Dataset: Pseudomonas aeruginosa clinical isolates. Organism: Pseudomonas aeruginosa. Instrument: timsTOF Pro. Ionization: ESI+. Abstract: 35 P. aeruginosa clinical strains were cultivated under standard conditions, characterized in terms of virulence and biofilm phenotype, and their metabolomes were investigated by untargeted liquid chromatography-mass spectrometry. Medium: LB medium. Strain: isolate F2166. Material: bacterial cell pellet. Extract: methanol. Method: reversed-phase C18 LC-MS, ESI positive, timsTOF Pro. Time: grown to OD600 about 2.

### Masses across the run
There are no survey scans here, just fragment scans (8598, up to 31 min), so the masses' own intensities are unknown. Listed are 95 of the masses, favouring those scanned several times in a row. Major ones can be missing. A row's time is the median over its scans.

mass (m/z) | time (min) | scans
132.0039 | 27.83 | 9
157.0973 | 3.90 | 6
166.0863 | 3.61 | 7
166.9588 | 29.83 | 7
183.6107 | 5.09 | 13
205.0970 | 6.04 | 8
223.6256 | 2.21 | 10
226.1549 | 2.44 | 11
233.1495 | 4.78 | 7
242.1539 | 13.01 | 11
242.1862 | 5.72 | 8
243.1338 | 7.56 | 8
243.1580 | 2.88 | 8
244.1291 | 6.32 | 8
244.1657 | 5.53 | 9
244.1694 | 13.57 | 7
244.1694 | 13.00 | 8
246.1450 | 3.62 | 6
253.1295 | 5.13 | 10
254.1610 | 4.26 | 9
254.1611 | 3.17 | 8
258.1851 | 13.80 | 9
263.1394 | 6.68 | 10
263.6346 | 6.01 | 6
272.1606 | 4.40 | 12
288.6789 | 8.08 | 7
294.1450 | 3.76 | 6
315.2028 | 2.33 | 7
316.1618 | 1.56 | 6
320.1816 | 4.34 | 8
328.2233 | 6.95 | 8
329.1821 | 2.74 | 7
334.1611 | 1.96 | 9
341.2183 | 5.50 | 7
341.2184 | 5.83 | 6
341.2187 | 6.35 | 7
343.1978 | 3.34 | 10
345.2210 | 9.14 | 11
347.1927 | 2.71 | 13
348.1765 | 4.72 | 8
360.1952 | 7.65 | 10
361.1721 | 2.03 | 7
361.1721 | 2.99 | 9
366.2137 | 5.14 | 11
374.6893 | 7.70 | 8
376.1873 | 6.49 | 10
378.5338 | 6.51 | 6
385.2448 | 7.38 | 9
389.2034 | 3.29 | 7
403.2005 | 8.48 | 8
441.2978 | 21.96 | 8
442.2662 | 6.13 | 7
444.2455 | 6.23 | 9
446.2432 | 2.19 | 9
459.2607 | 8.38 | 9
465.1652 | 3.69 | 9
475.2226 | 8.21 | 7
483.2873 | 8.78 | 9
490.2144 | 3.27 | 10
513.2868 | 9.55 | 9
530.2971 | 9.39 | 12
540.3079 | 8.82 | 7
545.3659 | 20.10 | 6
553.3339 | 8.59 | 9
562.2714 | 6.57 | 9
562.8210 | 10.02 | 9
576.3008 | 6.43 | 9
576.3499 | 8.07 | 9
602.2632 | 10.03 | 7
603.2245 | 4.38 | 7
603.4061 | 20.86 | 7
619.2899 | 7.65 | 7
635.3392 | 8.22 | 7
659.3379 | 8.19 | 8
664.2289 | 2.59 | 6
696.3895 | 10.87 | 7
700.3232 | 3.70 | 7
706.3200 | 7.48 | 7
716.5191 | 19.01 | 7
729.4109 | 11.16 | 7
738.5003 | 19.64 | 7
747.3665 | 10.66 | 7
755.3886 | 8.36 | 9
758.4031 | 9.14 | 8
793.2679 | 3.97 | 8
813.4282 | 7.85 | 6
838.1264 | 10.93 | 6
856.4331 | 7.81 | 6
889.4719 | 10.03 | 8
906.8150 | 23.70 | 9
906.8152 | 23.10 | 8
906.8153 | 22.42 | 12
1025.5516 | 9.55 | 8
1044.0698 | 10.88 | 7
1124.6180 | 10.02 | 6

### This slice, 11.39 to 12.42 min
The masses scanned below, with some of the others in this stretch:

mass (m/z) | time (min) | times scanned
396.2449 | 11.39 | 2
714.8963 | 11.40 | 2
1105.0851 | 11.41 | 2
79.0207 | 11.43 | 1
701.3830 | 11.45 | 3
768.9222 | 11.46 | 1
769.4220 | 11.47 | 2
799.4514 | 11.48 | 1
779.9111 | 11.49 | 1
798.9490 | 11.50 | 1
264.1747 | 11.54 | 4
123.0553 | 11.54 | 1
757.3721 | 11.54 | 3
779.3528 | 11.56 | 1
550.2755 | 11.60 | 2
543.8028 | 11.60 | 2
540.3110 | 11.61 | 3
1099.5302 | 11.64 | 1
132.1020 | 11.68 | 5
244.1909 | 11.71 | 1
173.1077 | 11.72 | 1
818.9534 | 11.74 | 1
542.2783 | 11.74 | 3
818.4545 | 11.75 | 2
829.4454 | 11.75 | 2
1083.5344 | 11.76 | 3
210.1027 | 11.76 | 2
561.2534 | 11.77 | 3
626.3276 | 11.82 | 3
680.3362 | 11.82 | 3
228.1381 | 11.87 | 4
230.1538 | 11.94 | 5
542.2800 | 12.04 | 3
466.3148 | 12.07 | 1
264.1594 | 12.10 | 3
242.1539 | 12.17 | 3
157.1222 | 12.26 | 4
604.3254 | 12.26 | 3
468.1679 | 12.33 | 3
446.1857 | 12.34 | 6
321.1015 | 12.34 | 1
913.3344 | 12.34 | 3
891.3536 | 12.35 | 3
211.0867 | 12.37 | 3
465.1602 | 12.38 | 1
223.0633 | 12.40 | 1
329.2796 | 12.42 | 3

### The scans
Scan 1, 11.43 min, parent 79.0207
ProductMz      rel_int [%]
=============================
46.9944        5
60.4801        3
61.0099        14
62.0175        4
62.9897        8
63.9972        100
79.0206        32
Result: Likely Dimethyl sulfoxide, C[S+](C)[O-] (C2H6OS, [M+H]+).
Chance of each structure for C2H6OS [M+H]+: Dimethyl sulfoxide, C[S+](C)[O-] 0.78 | none of these 0.22
Fragment ions: 46.9944 CH3S+ (CH4O lost) | 61.0099 C2H5S+ (H2O lost) | 62.9897 CH3OS+ (CH4 lost) | 79.0206 precursor

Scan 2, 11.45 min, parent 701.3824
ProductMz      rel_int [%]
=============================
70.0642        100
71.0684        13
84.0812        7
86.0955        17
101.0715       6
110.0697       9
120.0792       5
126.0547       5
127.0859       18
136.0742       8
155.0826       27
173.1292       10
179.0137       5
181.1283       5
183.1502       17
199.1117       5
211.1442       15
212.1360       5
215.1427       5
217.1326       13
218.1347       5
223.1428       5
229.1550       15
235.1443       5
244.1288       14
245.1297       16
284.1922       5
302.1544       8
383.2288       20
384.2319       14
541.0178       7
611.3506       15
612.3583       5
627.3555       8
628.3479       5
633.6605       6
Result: By mass alone: 101.0715 C4H9N2O+, 84.0812 C5H10N+.

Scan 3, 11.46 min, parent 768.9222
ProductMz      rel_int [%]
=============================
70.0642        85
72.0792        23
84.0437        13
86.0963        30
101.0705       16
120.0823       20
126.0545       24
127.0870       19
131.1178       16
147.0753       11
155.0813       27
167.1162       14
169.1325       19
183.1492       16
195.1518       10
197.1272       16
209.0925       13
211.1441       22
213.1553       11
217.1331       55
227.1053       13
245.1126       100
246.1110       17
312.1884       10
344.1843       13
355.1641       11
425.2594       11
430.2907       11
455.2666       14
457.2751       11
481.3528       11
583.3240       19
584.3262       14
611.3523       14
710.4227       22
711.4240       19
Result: By mass alone: 127.0870 C6H11N2O+, 101.0705 C4H9N2O+, 86.0963 C5H12N+, 84.0437 C4H6NO+. Commonly read as 86.0963 (leucine or isoleucine immonium), though other structures fit.

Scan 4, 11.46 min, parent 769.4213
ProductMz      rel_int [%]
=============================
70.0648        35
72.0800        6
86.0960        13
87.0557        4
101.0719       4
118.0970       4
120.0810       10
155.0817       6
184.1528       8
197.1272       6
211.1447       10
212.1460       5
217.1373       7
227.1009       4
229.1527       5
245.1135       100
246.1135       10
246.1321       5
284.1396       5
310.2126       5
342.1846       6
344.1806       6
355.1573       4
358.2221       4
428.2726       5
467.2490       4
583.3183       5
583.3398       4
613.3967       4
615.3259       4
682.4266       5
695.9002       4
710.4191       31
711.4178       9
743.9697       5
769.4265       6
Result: By mass alone: 155.0817 C7H11N2O2+, 120.0810 C8H10N+, 86.0960 C5H12N+, 70.0648 C4H8N+. Commonly read as 70.0648 (proline immonium), though other structures fit.

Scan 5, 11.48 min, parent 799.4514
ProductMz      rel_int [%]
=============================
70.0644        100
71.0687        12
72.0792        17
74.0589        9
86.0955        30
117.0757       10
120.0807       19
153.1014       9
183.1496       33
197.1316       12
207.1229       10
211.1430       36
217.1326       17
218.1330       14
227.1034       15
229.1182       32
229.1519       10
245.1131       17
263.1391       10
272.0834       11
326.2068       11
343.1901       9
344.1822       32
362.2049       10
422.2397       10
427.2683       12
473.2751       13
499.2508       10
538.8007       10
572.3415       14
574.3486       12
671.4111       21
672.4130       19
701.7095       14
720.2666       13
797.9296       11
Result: By mass alone: 120.0807 C8H10N+, 70.0644 C4H8N+. Commonly read as 120.0807 (phenylalanine immonium), 70.0644 (proline immonium), though other structures fit.

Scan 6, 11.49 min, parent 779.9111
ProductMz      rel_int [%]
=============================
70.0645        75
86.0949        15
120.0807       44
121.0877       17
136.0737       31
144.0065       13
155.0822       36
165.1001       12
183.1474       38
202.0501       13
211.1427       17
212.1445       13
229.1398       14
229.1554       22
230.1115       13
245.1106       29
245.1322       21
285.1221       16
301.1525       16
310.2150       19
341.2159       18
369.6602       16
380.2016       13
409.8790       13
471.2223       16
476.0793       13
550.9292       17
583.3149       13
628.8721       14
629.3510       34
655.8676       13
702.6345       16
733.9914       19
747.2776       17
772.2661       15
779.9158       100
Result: By mass alone: 120.0807 C8H10N+, 70.0645 C4H8N+. Commonly read as 120.0807 (phenylalanine immonium), 70.0645 (proline immonium), though other structures fit.

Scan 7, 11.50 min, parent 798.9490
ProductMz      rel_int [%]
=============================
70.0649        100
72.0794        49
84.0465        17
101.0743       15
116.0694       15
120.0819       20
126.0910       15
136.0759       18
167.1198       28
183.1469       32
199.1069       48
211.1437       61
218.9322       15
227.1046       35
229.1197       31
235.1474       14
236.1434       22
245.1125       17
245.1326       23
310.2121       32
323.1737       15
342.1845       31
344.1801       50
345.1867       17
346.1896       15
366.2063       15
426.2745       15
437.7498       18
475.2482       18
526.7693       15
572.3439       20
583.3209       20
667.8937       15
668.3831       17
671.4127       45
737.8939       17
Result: By mass alone: 136.0759 C8H10NO+, 70.0649 C4H8N+. Commonly read as 136.0759 (tyrosine immonium), 70.0649 (proline immonium), though other structures fit.

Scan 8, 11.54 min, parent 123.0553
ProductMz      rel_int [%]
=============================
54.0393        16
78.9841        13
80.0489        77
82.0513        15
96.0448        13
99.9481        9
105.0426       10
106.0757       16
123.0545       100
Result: [M+H]+ of C6H6N2O; best candidate, uncertain: Nicotinamide, NC(=O)c1cccnc1. Likely class: Pyridines and derivatives.
Chance of each structure for C6H6N2O [M+H]+: Nicotinamide, NC(=O)c1cccnc1 0.61 | Isonicotinamide, NC(=O)c1ccncc1 0.23 | 4H-pyrrolo[1,2-e][1,2,5]oxadiazine, C1=NOc2cccn2C1 0.05 | none of these 0.11
Fragment ions: 80.0489 C5H6N+ (HNCO lost) | 96.0448 C5H6NO+ (HCN lost) | 123.0545 precursor

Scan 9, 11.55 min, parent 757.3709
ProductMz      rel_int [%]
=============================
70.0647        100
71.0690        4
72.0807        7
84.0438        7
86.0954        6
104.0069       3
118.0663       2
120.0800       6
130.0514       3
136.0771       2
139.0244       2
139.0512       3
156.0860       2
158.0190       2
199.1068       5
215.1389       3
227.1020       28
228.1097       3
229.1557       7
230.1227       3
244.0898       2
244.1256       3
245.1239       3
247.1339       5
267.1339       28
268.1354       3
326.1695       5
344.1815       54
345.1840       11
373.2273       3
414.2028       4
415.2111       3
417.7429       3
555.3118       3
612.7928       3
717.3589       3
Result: By mass alone: 84.0438 C4H6NO+, 72.0807 C4H10N+, 70.0647 C4H8N+. Commonly read as 70.0647 (proline immonium), though other structures fit.

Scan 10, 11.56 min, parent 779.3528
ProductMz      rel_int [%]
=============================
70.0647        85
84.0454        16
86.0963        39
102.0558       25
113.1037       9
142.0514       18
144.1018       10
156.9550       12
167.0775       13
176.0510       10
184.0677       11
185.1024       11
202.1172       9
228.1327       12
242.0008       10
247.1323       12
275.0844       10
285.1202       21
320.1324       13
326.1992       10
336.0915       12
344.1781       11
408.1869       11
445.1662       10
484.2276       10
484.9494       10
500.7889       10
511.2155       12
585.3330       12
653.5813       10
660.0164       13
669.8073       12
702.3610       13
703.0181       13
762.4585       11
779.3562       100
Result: By mass alone: 102.0558 C4H8NO2+, 86.0963 C5H12N+, 70.0647 C4H8N+. Commonly read as 86.0963 (leucine or isoleucine immonium), 70.0647 (proline immonium), though other structures fit.

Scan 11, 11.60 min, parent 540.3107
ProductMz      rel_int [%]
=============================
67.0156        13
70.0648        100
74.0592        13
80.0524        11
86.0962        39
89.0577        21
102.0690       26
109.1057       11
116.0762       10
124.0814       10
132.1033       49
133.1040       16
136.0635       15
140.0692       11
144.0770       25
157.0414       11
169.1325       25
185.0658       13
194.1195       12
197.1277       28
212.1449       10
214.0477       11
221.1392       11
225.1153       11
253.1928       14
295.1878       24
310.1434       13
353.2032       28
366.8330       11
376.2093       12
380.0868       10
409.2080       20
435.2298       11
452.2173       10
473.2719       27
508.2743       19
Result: By mass alone: 144.0770 C5H10N3O2+, 86.0962 C5H12N+, 70.0648 C4H8N+. Commonly read as 86.0962 (leucine or isoleucine immonium), 70.0648 (proline immonium), though other structures fit.

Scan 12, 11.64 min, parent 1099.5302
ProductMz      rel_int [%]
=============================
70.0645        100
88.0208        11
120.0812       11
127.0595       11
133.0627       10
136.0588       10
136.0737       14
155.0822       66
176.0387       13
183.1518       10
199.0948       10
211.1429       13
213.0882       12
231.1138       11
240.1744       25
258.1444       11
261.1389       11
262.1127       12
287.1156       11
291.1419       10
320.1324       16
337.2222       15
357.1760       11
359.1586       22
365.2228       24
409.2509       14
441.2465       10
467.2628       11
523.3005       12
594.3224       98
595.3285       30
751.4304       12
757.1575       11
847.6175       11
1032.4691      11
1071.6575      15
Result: By mass alone: 120.0812 C8H10N+, 70.0645 C4H8N+. Commonly read as 70.0645 (proline immonium), though other structures fit.

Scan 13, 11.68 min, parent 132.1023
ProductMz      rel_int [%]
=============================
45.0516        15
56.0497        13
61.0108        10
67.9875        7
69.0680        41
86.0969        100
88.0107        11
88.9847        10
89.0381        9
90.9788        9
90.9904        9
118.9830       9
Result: Tentatively Leucine, CC(C)CC(N)C(=O)O or a related isomer (C6H13NO2, [M+H]+). A better scan would help confirm this.
Fragment ions: 56.0497 C3H6N+ (C3H8O2 lost) | 86.0969 C5H12N+ (CH2O2 lost)

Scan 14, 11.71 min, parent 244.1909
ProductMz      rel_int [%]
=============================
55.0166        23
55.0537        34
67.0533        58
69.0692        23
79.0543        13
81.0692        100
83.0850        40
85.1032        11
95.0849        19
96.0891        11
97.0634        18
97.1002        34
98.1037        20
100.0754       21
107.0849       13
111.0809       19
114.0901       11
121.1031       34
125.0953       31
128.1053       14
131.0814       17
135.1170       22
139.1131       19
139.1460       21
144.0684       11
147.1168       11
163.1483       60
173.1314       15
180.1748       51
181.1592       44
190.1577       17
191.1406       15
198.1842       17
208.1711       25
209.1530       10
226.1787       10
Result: Composition C13H26NO3+; not identified further.
Chance of each structure for C13H25NO3 [M+H]+: 13-amino-13-oxotridecanoic acid, NC(=O)CCCCCCCCCCCC(=O)O (in silico) 0.13 | none of these 0.87
Fragment ions: 55.0537 C4H7+ (C9H19NO3 lost) | 69.0692 C5H9+ (C8H17NO3 lost) | 79.0543 C6H7+ | 81.0692 C6H9+ (C7H17NO3 lost) | 83.0850 C6H11+ (C7H15NO3 lost) | 95.0849 C7H11+ (C6H15NO3 lost) | 100.0754 C5H10NO+ (C8H16O2 lost) | 107.0849 C8H11+ | 111.0809 C7H11O+ (C6H15NO2 lost) | 125.0953 C8H13O+ (C5H13NO2 lost) | 135.1170 C10H15+ | 147.1168 C11H15+ | 163.1483 C12H19+ | 180.1748 C12H22N+ (CH2O2 + H2O lost) | 181.1592 C12H21O+ (CH5NO2 lost) | 209.1530 C13H21O2+ (H2O + NH3 lost)

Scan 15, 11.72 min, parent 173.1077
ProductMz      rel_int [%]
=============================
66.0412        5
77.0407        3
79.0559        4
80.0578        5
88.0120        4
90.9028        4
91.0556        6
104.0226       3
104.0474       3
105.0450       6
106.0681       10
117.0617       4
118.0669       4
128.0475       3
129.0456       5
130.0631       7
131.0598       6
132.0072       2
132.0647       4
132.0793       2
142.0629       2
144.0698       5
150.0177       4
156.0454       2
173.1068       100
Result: Tentative composition C11H13N2+.

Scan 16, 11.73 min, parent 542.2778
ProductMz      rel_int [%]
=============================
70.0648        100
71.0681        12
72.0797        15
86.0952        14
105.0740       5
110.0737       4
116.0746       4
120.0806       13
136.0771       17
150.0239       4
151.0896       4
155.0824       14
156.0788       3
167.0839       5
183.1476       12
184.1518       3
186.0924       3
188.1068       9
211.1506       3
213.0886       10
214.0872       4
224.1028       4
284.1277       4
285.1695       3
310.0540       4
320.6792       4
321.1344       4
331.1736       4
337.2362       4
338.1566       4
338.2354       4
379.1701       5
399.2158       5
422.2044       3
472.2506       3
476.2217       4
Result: By mass alone: 120.0806 C8H10N+, 70.0648 C4H8N+. Commonly read as 70.0648 (proline immonium), though other structures fit.

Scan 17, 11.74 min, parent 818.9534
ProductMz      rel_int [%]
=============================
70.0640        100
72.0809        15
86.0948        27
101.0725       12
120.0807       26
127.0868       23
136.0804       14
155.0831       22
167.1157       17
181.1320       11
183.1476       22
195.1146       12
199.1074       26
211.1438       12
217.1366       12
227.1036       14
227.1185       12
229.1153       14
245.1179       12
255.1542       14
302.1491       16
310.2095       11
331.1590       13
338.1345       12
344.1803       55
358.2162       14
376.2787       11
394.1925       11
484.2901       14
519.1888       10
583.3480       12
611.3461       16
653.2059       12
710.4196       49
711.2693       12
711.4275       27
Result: By mass alone: 127.0868 C6H11N2O+, 120.0807 C8H10N+, 72.0809 C4H10N+. Commonly read as 120.0807 (phenylalanine immonium), though other structures fit.

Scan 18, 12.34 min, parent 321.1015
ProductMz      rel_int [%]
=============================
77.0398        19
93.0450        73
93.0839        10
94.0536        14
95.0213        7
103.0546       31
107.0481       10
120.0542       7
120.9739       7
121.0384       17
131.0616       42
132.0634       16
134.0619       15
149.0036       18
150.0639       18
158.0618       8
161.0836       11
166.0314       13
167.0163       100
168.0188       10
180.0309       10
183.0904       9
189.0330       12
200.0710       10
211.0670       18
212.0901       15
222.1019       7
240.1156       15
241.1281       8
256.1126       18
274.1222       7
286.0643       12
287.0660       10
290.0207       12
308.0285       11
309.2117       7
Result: Likely formula C14H16N4O3S ([M+H]+, ion C14H17N4O3S+).
Chance of each structure for C14H16N4O3S [M+H]+: Cc1cnc(C(=O)NCCc2ccc(S(N)(=O)=O)cc2)cn1 0.38 | none of these 0.62
Fragment ions: 93.0450 C5H5N2+ | 94.0536 C5H6N2+• | 103.0546 C8H7+ | 161.0836 C10H11NO+• | 166.0314 C8H8NOS+ (C6H9N3O2 lost) | 167.0163 C8H7O2S+ (C6H10N4O lost) | 189.0330 C6H9N2O3S+ (C8H8N2 lost) | 200.0710 C12H10NO2+ (C2H7N3OS lost) | 211.0670 C10H13NO2S+• | 212.0901 C8H12N4O3+• | 222.1019 C14H12N3+ | 286.0643 C14H12N3O2S+ (H2O + NH3 lost)

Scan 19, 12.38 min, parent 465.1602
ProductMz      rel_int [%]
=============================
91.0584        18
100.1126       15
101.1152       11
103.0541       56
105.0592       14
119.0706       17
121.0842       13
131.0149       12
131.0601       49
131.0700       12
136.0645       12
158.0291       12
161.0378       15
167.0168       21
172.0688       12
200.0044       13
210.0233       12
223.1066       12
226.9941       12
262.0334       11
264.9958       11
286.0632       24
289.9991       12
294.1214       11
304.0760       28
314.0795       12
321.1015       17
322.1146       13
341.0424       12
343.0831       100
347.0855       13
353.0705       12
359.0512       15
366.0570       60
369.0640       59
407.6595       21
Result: By mass alone: 131.0601 C8H7N2+, 119.0706 C5H11O3+, 103.0541 C8H7+, 100.1126 C6H14N+.

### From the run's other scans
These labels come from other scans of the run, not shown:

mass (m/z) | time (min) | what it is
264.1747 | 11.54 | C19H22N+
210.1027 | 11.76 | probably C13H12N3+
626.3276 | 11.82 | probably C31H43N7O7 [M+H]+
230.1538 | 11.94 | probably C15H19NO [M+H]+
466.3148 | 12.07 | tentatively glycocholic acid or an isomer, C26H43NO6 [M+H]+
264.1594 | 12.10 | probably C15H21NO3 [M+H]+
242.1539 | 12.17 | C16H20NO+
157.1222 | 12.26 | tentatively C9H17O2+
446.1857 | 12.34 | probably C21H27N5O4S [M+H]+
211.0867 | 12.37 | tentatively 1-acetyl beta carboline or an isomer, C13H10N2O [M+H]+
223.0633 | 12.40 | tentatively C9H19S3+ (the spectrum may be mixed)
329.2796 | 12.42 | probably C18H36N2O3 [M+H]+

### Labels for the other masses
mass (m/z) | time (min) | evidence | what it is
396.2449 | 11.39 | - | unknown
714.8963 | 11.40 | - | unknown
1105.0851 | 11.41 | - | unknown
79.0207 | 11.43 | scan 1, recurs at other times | likely Dimethyl sulfoxide, C2H6OS [M+H]+, usually a lab contaminant (perhaps background, or a peak's tail)
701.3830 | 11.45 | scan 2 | unknown
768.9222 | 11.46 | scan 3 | unknown
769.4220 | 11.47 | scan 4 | unknown
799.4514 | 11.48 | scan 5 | unknown
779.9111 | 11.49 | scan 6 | unknown
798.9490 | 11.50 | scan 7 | unknown
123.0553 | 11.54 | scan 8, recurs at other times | tentatively Nicotinamide, C6H6N2O [M+H]+ (perhaps background, or a peak's tail)
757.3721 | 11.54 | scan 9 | unknown
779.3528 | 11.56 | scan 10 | unknown
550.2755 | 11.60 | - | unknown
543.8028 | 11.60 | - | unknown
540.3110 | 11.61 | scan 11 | unknown
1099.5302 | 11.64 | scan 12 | unknown
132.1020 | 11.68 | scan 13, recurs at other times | tentatively Leucine or an isomer, C6H13NO2 [M+H]+ (perhaps background, or a peak's tail)
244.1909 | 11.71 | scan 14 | C13H26NO3+
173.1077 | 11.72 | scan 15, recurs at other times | tentatively C11H13N2+ (perhaps background, or a peak's tail)
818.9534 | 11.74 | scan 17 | unknown
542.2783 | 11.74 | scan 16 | unknown
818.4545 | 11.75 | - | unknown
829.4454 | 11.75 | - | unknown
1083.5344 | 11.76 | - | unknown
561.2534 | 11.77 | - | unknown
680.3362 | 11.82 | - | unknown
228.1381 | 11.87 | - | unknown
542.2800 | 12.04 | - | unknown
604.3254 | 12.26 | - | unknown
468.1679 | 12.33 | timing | probably [M+Na]+ of the molecule that gives 446.1857 (C21H27N5O4S)
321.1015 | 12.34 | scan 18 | probably C14H16N4O3S [M+H]+
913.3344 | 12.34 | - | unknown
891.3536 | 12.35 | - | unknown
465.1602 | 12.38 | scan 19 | unknown

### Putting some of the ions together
- At 12.34 min, 2 masses probably come from one molecule, C21H27N5O4S: 446.1857 [M+H]+ and 468.1679 [M+Na]+.